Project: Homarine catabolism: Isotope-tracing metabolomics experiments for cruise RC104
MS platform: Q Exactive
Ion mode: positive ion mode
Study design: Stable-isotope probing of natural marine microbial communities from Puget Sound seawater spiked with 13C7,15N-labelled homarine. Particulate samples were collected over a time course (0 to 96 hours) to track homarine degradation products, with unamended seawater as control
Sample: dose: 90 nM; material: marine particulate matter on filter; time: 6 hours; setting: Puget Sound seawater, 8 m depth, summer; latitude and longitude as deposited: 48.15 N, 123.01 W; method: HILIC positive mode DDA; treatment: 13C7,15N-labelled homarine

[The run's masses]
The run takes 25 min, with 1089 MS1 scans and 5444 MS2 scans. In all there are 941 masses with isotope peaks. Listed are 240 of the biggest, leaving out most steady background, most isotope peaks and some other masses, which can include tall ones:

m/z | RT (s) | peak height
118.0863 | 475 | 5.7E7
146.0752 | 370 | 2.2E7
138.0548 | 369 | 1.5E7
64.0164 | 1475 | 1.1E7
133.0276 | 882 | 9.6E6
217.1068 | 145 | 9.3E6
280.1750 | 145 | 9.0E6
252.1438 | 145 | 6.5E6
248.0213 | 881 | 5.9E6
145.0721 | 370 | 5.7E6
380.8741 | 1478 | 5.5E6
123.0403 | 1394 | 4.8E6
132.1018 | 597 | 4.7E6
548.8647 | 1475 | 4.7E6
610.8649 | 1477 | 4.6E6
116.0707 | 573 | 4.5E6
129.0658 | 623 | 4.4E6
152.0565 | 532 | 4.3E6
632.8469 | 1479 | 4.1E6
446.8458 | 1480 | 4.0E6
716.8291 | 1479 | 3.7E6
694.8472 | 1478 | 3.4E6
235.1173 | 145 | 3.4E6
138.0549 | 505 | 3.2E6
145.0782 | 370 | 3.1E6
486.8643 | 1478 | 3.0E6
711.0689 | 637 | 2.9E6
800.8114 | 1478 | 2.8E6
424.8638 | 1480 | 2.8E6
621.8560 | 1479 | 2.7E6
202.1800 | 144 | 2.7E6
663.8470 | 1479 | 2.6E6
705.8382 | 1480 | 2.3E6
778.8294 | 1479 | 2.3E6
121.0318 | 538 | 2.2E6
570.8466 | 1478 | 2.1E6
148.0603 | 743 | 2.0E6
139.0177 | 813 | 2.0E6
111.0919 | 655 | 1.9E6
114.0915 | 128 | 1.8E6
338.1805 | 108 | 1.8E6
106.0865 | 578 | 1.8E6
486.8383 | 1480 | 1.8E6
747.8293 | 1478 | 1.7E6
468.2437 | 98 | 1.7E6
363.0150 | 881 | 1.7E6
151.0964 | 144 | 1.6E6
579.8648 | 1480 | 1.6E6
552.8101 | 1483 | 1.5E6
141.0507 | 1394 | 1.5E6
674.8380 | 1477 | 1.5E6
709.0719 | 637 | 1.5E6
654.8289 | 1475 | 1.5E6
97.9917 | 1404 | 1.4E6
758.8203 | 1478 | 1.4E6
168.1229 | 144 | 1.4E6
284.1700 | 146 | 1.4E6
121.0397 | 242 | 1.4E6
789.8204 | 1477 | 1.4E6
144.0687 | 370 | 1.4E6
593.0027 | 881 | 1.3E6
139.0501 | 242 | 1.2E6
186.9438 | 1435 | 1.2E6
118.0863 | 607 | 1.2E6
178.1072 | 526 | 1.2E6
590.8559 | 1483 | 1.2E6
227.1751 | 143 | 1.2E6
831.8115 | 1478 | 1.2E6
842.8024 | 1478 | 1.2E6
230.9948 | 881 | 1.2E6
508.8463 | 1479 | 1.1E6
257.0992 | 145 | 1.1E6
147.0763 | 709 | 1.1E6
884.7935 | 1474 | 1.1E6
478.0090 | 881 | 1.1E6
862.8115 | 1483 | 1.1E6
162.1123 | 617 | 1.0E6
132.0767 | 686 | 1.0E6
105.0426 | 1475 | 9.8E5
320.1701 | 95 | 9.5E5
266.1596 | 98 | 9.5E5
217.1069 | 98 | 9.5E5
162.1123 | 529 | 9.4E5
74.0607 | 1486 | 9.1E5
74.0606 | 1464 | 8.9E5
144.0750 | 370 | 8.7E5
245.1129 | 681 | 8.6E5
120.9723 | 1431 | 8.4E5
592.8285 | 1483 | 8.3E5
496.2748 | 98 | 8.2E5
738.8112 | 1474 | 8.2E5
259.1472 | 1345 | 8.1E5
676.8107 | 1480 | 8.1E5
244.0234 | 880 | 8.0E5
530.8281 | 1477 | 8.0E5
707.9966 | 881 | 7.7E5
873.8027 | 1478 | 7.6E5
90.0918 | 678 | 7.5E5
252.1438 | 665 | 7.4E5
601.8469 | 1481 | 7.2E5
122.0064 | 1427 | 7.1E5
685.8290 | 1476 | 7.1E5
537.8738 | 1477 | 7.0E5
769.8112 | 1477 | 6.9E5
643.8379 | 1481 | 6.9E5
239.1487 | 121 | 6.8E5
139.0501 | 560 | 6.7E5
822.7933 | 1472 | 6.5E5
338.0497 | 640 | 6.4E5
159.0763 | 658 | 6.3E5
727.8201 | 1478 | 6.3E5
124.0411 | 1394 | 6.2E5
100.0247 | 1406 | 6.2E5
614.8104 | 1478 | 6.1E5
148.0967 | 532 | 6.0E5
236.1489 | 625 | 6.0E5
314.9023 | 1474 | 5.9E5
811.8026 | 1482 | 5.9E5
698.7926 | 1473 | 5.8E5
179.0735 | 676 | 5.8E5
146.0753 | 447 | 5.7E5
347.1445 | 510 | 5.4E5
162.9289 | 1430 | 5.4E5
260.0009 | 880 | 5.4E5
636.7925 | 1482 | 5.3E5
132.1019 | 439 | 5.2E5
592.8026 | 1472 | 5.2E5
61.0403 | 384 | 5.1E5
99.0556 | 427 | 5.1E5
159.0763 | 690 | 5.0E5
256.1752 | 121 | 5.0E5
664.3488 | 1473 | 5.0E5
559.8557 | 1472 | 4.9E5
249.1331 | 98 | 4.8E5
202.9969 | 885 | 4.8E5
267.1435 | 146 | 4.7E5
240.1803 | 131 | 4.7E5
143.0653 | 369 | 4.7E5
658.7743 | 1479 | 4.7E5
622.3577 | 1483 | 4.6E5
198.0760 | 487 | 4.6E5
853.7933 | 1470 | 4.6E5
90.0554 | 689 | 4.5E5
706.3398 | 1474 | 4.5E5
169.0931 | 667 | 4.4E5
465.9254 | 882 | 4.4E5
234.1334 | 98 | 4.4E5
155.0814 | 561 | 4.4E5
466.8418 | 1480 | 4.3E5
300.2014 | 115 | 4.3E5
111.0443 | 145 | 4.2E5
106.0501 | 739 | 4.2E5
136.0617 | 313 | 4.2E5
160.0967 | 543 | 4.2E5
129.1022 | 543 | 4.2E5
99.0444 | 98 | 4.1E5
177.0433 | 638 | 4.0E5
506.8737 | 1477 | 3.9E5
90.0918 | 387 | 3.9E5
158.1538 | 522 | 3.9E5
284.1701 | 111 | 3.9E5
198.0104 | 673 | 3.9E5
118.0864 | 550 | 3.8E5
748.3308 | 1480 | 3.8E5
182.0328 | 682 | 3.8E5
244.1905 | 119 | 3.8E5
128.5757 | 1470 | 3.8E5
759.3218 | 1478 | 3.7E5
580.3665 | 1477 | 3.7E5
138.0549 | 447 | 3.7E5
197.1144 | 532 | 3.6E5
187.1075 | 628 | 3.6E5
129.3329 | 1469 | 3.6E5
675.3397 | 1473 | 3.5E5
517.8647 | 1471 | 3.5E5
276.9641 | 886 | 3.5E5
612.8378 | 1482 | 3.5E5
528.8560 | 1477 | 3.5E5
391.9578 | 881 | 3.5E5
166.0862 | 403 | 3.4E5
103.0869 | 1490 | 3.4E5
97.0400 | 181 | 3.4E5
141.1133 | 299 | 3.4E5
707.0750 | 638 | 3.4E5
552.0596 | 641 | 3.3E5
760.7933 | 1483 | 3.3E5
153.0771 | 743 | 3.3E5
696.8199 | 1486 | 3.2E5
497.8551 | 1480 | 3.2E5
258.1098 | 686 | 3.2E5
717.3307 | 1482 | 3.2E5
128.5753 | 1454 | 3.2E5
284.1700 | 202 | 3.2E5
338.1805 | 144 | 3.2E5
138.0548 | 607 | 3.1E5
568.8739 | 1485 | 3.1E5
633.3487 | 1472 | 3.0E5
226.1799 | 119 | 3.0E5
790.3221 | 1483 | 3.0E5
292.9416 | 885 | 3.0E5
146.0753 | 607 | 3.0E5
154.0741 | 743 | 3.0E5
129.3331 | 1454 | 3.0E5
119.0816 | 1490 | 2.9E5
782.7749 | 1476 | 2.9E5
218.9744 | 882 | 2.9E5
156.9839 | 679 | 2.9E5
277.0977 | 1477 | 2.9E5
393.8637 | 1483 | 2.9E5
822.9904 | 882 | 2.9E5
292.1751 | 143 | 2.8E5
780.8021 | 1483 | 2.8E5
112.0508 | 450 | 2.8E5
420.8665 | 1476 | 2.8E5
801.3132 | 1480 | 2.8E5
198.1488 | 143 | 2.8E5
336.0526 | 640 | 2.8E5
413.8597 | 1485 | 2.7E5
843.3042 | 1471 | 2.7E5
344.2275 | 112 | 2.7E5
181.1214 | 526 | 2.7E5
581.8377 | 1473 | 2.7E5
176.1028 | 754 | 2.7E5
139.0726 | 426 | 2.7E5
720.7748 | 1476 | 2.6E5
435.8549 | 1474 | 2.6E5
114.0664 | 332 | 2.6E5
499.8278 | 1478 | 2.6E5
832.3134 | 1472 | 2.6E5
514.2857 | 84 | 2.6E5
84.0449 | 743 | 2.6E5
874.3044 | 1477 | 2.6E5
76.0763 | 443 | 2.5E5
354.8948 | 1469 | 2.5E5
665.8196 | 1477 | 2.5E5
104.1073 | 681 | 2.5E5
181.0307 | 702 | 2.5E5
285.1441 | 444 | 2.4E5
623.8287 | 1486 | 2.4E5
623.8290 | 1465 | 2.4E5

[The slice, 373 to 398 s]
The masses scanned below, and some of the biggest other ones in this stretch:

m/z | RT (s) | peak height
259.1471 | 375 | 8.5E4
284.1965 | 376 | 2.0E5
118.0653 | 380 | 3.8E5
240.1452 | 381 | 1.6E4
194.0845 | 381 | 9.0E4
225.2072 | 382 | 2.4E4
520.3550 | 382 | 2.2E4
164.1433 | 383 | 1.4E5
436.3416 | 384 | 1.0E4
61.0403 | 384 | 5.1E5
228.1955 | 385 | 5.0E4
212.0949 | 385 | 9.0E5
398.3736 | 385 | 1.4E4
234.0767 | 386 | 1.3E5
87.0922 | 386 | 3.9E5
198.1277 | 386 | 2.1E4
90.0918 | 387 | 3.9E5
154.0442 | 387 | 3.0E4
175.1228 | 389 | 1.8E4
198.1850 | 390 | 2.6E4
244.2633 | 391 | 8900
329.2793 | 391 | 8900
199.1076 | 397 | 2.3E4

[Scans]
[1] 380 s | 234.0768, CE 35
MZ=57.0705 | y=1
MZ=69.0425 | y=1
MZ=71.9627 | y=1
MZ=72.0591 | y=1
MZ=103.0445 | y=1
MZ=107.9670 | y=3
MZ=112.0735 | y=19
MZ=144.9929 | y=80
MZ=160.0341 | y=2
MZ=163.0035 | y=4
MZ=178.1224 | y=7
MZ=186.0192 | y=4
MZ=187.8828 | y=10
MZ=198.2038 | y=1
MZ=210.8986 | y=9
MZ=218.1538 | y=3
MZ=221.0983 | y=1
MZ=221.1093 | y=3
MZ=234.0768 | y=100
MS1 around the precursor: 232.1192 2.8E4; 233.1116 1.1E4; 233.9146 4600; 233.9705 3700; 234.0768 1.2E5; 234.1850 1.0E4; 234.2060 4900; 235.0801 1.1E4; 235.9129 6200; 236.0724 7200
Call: Assigned ions: 163.0035 C3H8NaO4S+, 144.9929 C3H6NaO3S+, 112.0735 C4H11NNaO+. [M+Na]+ of C7H17NO4S; best candidate, uncertain: C[N+](C)(CCO)CCCS(=O)(=O)[O-]. Confidence 0.54. Class: Organic sulfonic acids and derivatives.
Structure candidates for C7H17NO4S [M+Na]+, most likely first: C[N+](C)(CCO)CCCS(=O)(=O)[O-] (0.54) | not listed (0.46)

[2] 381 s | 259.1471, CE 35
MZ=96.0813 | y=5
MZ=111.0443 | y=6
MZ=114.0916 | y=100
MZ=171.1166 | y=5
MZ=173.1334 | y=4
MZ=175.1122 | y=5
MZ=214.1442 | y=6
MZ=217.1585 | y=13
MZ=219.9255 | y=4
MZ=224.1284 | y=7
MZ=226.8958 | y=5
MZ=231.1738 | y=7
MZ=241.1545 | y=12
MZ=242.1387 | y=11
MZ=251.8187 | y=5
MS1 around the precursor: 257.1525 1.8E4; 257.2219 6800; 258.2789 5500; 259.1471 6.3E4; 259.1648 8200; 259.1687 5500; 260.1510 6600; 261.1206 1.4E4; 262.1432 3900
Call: Low-mass fragments fit 114.0916 C6H12NO+, 111.0443 C6H7O2+, 96.0813 C6H10N+. Formula candidates: C12H23N2O2S+ 0.26. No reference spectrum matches.

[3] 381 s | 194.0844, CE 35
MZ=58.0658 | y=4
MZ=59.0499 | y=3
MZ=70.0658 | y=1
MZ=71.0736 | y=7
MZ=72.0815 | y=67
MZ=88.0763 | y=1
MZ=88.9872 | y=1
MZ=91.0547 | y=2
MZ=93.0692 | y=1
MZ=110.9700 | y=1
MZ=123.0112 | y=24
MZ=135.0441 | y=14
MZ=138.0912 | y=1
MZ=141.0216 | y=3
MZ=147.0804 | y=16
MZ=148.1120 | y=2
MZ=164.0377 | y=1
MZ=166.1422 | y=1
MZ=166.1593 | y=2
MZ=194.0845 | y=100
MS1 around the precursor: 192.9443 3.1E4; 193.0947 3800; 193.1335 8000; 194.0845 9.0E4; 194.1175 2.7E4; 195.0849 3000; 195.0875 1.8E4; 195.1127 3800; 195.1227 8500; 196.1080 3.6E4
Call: Assigned product ions: 123.0112 C3H7O3S+, 72.0815 C4H10N+, 58.0658 C3H8N+. Ion formula probably C7H16NO3S+. Confidence 0.77.

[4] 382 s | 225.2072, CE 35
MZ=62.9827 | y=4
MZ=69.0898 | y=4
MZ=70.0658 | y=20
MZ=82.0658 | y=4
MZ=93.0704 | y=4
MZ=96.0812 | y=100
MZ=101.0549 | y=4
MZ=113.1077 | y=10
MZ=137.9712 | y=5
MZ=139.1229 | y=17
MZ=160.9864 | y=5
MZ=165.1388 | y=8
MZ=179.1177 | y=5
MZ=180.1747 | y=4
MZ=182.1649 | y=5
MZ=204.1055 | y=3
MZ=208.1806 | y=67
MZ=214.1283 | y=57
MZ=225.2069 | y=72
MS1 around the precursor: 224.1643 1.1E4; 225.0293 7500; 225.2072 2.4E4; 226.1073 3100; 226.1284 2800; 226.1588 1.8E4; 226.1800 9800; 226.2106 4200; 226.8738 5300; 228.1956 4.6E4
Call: Losses from the precursor: NH3 to 208.1806. Assigned product ions: 208.1806 C12H22N3+, 96.0812 C6H10N+, 70.0658 C4H8N+. Likely formula C12H24N4 ([M+H]+, ion C12H25N4+). Confidence 0.89.
Structure candidates for C12H24N4 [M+H]+, most likely first: CC1CC2NC(C)NC3NC(C)CC(N1)C23 (0.14) | 5,12-dimethyl-1,4,8,11-tetrazacyclotetradeca-4,11-diene, CC1=NCCNCCC(C)=NCCNCC1 (0.10) | CC1CC2NC(C)CC3NC(C)CC(N1)N32 (0.04) | not listed (0.72)

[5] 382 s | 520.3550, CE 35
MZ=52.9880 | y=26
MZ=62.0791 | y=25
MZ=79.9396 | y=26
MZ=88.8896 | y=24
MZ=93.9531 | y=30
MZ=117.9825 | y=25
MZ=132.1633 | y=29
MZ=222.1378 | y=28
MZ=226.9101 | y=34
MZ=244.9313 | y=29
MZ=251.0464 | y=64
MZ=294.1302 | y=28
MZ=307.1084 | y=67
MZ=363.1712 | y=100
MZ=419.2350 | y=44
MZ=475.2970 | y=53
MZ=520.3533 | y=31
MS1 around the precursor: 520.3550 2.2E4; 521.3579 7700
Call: Ion formula probably C30H51NO4P+. A better scan would help confirm this.

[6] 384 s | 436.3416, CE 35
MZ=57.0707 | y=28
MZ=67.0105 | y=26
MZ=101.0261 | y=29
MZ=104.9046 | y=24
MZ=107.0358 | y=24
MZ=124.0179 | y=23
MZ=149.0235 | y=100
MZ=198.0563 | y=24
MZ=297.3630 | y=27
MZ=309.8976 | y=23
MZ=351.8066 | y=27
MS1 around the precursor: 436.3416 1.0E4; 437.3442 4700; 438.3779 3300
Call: Assigned ions: 149.0235 C8H5O3+, 57.0707 C4H9+. Composition C26H46NO4+; not identified further. Confidence 0.95.

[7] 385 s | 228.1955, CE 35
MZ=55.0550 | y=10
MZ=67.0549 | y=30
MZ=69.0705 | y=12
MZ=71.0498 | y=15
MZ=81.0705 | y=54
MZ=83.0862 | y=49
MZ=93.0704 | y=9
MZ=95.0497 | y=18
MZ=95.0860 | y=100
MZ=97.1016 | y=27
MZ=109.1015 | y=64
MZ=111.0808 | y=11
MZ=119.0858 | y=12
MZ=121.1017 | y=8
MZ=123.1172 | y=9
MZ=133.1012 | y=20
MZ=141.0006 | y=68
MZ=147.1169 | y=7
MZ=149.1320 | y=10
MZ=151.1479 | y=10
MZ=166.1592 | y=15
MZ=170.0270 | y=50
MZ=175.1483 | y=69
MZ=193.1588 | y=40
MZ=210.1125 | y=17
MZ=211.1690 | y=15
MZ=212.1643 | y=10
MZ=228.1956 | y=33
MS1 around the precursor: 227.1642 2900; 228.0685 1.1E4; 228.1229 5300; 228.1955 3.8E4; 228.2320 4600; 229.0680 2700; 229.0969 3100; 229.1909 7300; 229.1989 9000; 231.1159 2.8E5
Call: Losses from the precursor: NH3 to 211.1690, H2O + NH3 to 193.1588. Fragment formulas: 175.1483 C13H19+, 109.1015 C8H13+, 95.0860 C7H11+. Likely formula C13H25NO2 ([M+H]+, ion C13H26NO2+). Confidence 0.73.
Structure candidates for C13H25NO2 [M+H]+, most likely first: 13-aminotridec-8-enoic acid, NCCCCC=CCCCCCCC(=O)O (0.33) | not listed (0.67)

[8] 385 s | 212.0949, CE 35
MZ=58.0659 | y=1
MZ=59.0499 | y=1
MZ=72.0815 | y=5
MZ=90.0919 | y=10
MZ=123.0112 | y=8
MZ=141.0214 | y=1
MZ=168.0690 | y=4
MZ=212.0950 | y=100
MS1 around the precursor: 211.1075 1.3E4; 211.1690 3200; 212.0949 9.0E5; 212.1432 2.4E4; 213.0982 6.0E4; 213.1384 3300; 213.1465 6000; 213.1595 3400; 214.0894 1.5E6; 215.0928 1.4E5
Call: Fragment formulas: 168.0690 C5H14NO3S+, 123.0112 C3H7O3S+, 90.0919 C4H12NO+, 72.0815 C4H10N+, 59.0499 C3H7O+, 58.0659 C3H8N+. Composition C7H18NO4S+; not identified further. Confidence 1.00.

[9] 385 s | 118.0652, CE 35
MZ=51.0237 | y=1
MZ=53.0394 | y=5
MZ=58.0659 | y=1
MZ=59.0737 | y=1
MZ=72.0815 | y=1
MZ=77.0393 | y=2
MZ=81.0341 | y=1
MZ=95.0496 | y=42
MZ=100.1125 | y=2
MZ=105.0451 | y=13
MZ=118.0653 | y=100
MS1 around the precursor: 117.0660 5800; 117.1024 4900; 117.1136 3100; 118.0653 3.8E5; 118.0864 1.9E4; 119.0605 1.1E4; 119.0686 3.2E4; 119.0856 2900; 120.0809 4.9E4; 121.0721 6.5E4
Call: Assigned ions: 77.0393 C6H5+, 53.0394 C4H5+. Ion formula probably C8H8N+.

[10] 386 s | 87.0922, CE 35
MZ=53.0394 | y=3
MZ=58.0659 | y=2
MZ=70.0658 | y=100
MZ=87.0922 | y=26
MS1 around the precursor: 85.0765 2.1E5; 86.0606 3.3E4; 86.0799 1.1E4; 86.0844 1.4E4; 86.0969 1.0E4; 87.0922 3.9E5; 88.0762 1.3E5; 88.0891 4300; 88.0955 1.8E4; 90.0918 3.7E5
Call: Losses from the precursor: NH3 to 70.0658. Likely formula C4H10N2 ([M+H]+, ion C4H11N2+). Confidence 0.85.
Structure candidates for C4H10N2 [M+H]+, most likely first: 2-methylprop-1-ene-1,1-diamine, CC(C)=C(N)N (0.11) | 1-imino-2-methylpropan-2-amine, CC(C)(N)C=N (0.04) | but-3-ene-1,1-diamine, C=CCC(N)N (0.04) | 2-(methylideneamino)propan-2-amine, C=NC(C)(C)N (0.04) | pyrrolidin-3-amine, NC1CCNC1 (0.03) | not listed (0.74)

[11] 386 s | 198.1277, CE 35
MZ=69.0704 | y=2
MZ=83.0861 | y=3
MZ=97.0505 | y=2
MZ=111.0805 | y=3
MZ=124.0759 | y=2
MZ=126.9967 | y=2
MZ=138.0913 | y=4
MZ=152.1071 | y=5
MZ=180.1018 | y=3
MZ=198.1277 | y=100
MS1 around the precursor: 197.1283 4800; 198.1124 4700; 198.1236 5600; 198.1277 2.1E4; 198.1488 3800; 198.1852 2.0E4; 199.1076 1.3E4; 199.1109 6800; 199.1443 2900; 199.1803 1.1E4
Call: Fragment formulas: 83.0861 C6H11+, 69.0704 C5H9+. Ion formula probably C14H16N+. The spectrum may be mixed.

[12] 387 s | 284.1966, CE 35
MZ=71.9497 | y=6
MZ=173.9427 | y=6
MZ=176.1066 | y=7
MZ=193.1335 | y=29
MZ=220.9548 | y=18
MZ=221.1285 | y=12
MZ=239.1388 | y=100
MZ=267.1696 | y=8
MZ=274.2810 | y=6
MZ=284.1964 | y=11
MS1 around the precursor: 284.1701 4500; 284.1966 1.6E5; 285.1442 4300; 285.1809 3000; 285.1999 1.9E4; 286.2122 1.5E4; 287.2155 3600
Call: Losses from the precursor: C2H7N to 239.1388, C3H9NO2 to 193.1335. Fragment formulas: 239.1388 C12H19N2O3+, 221.1285 C12H17N2O2+, 193.1335 C11H17N2O+, 176.1066 C11H14NO+. Ion formula probably C14H26N3O3+. Confidence 0.86.

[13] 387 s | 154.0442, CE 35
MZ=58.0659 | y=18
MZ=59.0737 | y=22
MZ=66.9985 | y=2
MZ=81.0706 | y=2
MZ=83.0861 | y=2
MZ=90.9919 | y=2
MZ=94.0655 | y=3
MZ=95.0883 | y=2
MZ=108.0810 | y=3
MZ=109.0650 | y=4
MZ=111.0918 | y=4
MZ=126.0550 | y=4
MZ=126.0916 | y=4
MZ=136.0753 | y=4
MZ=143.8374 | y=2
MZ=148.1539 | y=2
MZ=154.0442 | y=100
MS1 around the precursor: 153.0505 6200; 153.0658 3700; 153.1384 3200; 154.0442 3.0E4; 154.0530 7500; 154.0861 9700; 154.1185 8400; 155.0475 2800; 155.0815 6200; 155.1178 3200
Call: Low-mass fragments fit 109.0650 C7H9O+, 94.0655 C6H8N+. No formula scored well. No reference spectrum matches.

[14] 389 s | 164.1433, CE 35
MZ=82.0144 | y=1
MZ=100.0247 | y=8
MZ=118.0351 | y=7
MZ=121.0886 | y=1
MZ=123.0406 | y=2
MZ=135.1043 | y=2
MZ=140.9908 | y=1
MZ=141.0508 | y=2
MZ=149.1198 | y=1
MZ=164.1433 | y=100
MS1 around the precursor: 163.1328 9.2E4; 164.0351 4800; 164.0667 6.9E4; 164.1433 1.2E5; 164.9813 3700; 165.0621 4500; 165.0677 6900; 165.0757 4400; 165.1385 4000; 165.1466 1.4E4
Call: Ion formula probably C11H18N+.

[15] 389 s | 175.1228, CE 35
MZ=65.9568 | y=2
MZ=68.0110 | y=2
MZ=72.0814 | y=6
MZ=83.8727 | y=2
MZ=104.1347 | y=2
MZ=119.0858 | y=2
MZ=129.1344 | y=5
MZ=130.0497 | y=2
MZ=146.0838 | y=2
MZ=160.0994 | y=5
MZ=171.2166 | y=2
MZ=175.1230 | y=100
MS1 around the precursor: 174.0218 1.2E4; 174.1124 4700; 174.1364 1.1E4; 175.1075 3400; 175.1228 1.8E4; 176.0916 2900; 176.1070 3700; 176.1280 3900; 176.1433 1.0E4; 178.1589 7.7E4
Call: Assigned product ions: 119.0858 C9H11+, 72.0814 C4H10N+. Ion formula probably C11H15N2+. Confidence 0.83.
Structure candidates for C11H14N2 [M+H]+, most likely first: 3-ethyl-1-methylindol-2-amine, CCc1c(N)n(C)c2ccccc12 (0.12) | not listed (0.88)

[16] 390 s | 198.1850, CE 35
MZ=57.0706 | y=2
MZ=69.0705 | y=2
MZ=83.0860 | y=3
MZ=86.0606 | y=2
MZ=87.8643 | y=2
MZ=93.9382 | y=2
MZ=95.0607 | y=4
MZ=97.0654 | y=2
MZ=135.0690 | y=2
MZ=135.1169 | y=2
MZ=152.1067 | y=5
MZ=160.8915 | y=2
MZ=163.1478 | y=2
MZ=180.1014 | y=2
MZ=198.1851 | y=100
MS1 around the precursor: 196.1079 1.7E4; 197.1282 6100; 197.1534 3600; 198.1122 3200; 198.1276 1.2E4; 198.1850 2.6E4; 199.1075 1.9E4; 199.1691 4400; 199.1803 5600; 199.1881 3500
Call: Losses from the precursor: H2O + NH3 to 163.1478. Fragments: 163.1478 C12H19+, 97.0654 C6H9O+, 86.0606 C4H8NO+, 83.0860 C6H11+. Composition C12H24NO+; not identified further.

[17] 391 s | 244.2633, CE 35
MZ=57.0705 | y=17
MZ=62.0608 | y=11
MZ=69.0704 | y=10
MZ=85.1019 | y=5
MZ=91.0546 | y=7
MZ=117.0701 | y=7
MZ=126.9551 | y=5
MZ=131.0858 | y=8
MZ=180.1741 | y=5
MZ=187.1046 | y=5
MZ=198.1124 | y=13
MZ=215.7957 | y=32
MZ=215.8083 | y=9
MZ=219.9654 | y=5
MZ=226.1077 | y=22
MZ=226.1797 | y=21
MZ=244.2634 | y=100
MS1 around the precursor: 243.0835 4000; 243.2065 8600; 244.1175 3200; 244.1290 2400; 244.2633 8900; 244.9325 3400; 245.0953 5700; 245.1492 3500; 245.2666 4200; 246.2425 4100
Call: No formula scored well. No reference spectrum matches.

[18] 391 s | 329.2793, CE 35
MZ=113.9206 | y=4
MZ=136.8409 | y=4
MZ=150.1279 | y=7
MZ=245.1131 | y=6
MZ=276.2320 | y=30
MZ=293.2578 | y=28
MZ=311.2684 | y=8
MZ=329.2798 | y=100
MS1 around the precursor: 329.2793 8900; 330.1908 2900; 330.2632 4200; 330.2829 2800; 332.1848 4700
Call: Composition C18H37N2O3+; not identified further. A better scan would help confirm this.

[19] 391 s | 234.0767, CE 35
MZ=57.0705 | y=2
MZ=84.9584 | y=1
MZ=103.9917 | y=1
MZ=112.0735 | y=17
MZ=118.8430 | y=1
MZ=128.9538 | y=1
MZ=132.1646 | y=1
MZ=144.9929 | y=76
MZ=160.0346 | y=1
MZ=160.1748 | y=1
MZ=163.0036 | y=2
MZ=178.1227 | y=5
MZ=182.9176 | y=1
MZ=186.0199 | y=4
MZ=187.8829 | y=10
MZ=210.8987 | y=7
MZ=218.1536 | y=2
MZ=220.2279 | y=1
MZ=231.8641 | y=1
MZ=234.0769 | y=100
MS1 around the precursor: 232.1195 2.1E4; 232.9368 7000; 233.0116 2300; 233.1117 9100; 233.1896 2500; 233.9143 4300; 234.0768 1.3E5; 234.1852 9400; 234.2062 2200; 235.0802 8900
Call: [M+Na]+ of C7H17NO4S; best candidate, uncertain: C[N+](C)(CCO)CCCS(=O)(=O)[O-]. Confidence 0.54.
Structure candidates for C7H17NO4S [M+Na]+, most likely first: C[N+](C)(CCO)CCCS(=O)(=O)[O-] (0.54) | not listed (0.46)

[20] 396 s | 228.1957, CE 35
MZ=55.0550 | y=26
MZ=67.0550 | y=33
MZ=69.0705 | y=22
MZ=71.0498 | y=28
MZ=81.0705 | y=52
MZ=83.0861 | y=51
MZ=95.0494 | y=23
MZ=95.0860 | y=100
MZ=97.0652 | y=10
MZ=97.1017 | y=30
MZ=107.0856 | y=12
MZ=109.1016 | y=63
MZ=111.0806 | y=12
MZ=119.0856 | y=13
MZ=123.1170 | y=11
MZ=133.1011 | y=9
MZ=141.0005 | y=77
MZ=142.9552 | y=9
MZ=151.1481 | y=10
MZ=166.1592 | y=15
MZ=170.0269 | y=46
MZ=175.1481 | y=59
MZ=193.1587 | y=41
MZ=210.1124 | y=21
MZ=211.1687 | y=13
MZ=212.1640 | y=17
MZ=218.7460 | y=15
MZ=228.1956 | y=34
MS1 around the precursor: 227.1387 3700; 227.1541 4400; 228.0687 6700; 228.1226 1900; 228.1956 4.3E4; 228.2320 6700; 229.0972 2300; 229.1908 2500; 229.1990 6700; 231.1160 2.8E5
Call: Losses from the precursor: NH3 to 211.1687, H2O + NH3 to 193.1587. Fragment formulas: 175.1481 C13H19+, 109.1016 C8H13+, 95.0860 C7H11+. Likely formula C13H25NO2 ([M+H]+, ion C13H26NO2+). Confidence 0.73.
Structure candidates for C13H25NO2 [M+H]+, most likely first: 13-aminotridec-8-enoic acid, NCCCCC=CCCCCCCC(=O)O (0.33) | not listed (0.67)

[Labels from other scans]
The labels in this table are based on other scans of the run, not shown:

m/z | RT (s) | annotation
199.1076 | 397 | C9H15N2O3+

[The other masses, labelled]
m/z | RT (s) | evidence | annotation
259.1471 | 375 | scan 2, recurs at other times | unknown (perhaps background, or a peak's tail)
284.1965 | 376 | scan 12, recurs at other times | tentatively C14H26N3O3+ (perhaps background, or a peak's tail)
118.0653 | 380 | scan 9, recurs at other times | tentatively C8H8N+ (perhaps background, or a peak's tail)
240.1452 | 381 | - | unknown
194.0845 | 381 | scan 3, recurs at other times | tentatively C7H16NO3S+ (perhaps background, or a peak's tail)
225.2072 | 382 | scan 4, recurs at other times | probably C12H24N4 [M+H]+ (perhaps background, or a peak's tail)
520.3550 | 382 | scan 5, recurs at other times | tentatively C30H51NO4P+ (perhaps background, or a peak's tail)
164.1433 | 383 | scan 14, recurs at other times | tentatively C11H18N+ (perhaps background, or a peak's tail)
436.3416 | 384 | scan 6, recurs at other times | C26H46NO4+ (perhaps background, or a peak's tail)
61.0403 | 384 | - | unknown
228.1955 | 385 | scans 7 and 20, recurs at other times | probably C13H25NO2 [M+H]+ (perhaps background, or a peak's tail)
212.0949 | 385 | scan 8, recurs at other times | C7H18NO4S+ (perhaps background, or a peak's tail)
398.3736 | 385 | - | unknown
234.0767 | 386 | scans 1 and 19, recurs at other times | tentatively C[N+](C)(CCO)CCCS(=O)(=O)[O-], C7H17NO4S [M+Na]+, usually a lab contaminant (perhaps background, or a peak's tail)
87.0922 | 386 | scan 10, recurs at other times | probably C4H10N2 [M+H]+ (perhaps background, or a peak's tail)
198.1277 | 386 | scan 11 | tentatively C14H16N+ (the spectrum may be mixed)
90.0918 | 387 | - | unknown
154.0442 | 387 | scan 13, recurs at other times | unknown (perhaps background, or a peak's tail)
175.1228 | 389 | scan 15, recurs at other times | tentatively C11H15N2+ (perhaps background, or a peak's tail)
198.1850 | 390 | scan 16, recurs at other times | probably C12H24NO+ (perhaps background, or a peak's tail)
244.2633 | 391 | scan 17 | unknown
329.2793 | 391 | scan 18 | probably C18H37N2O3+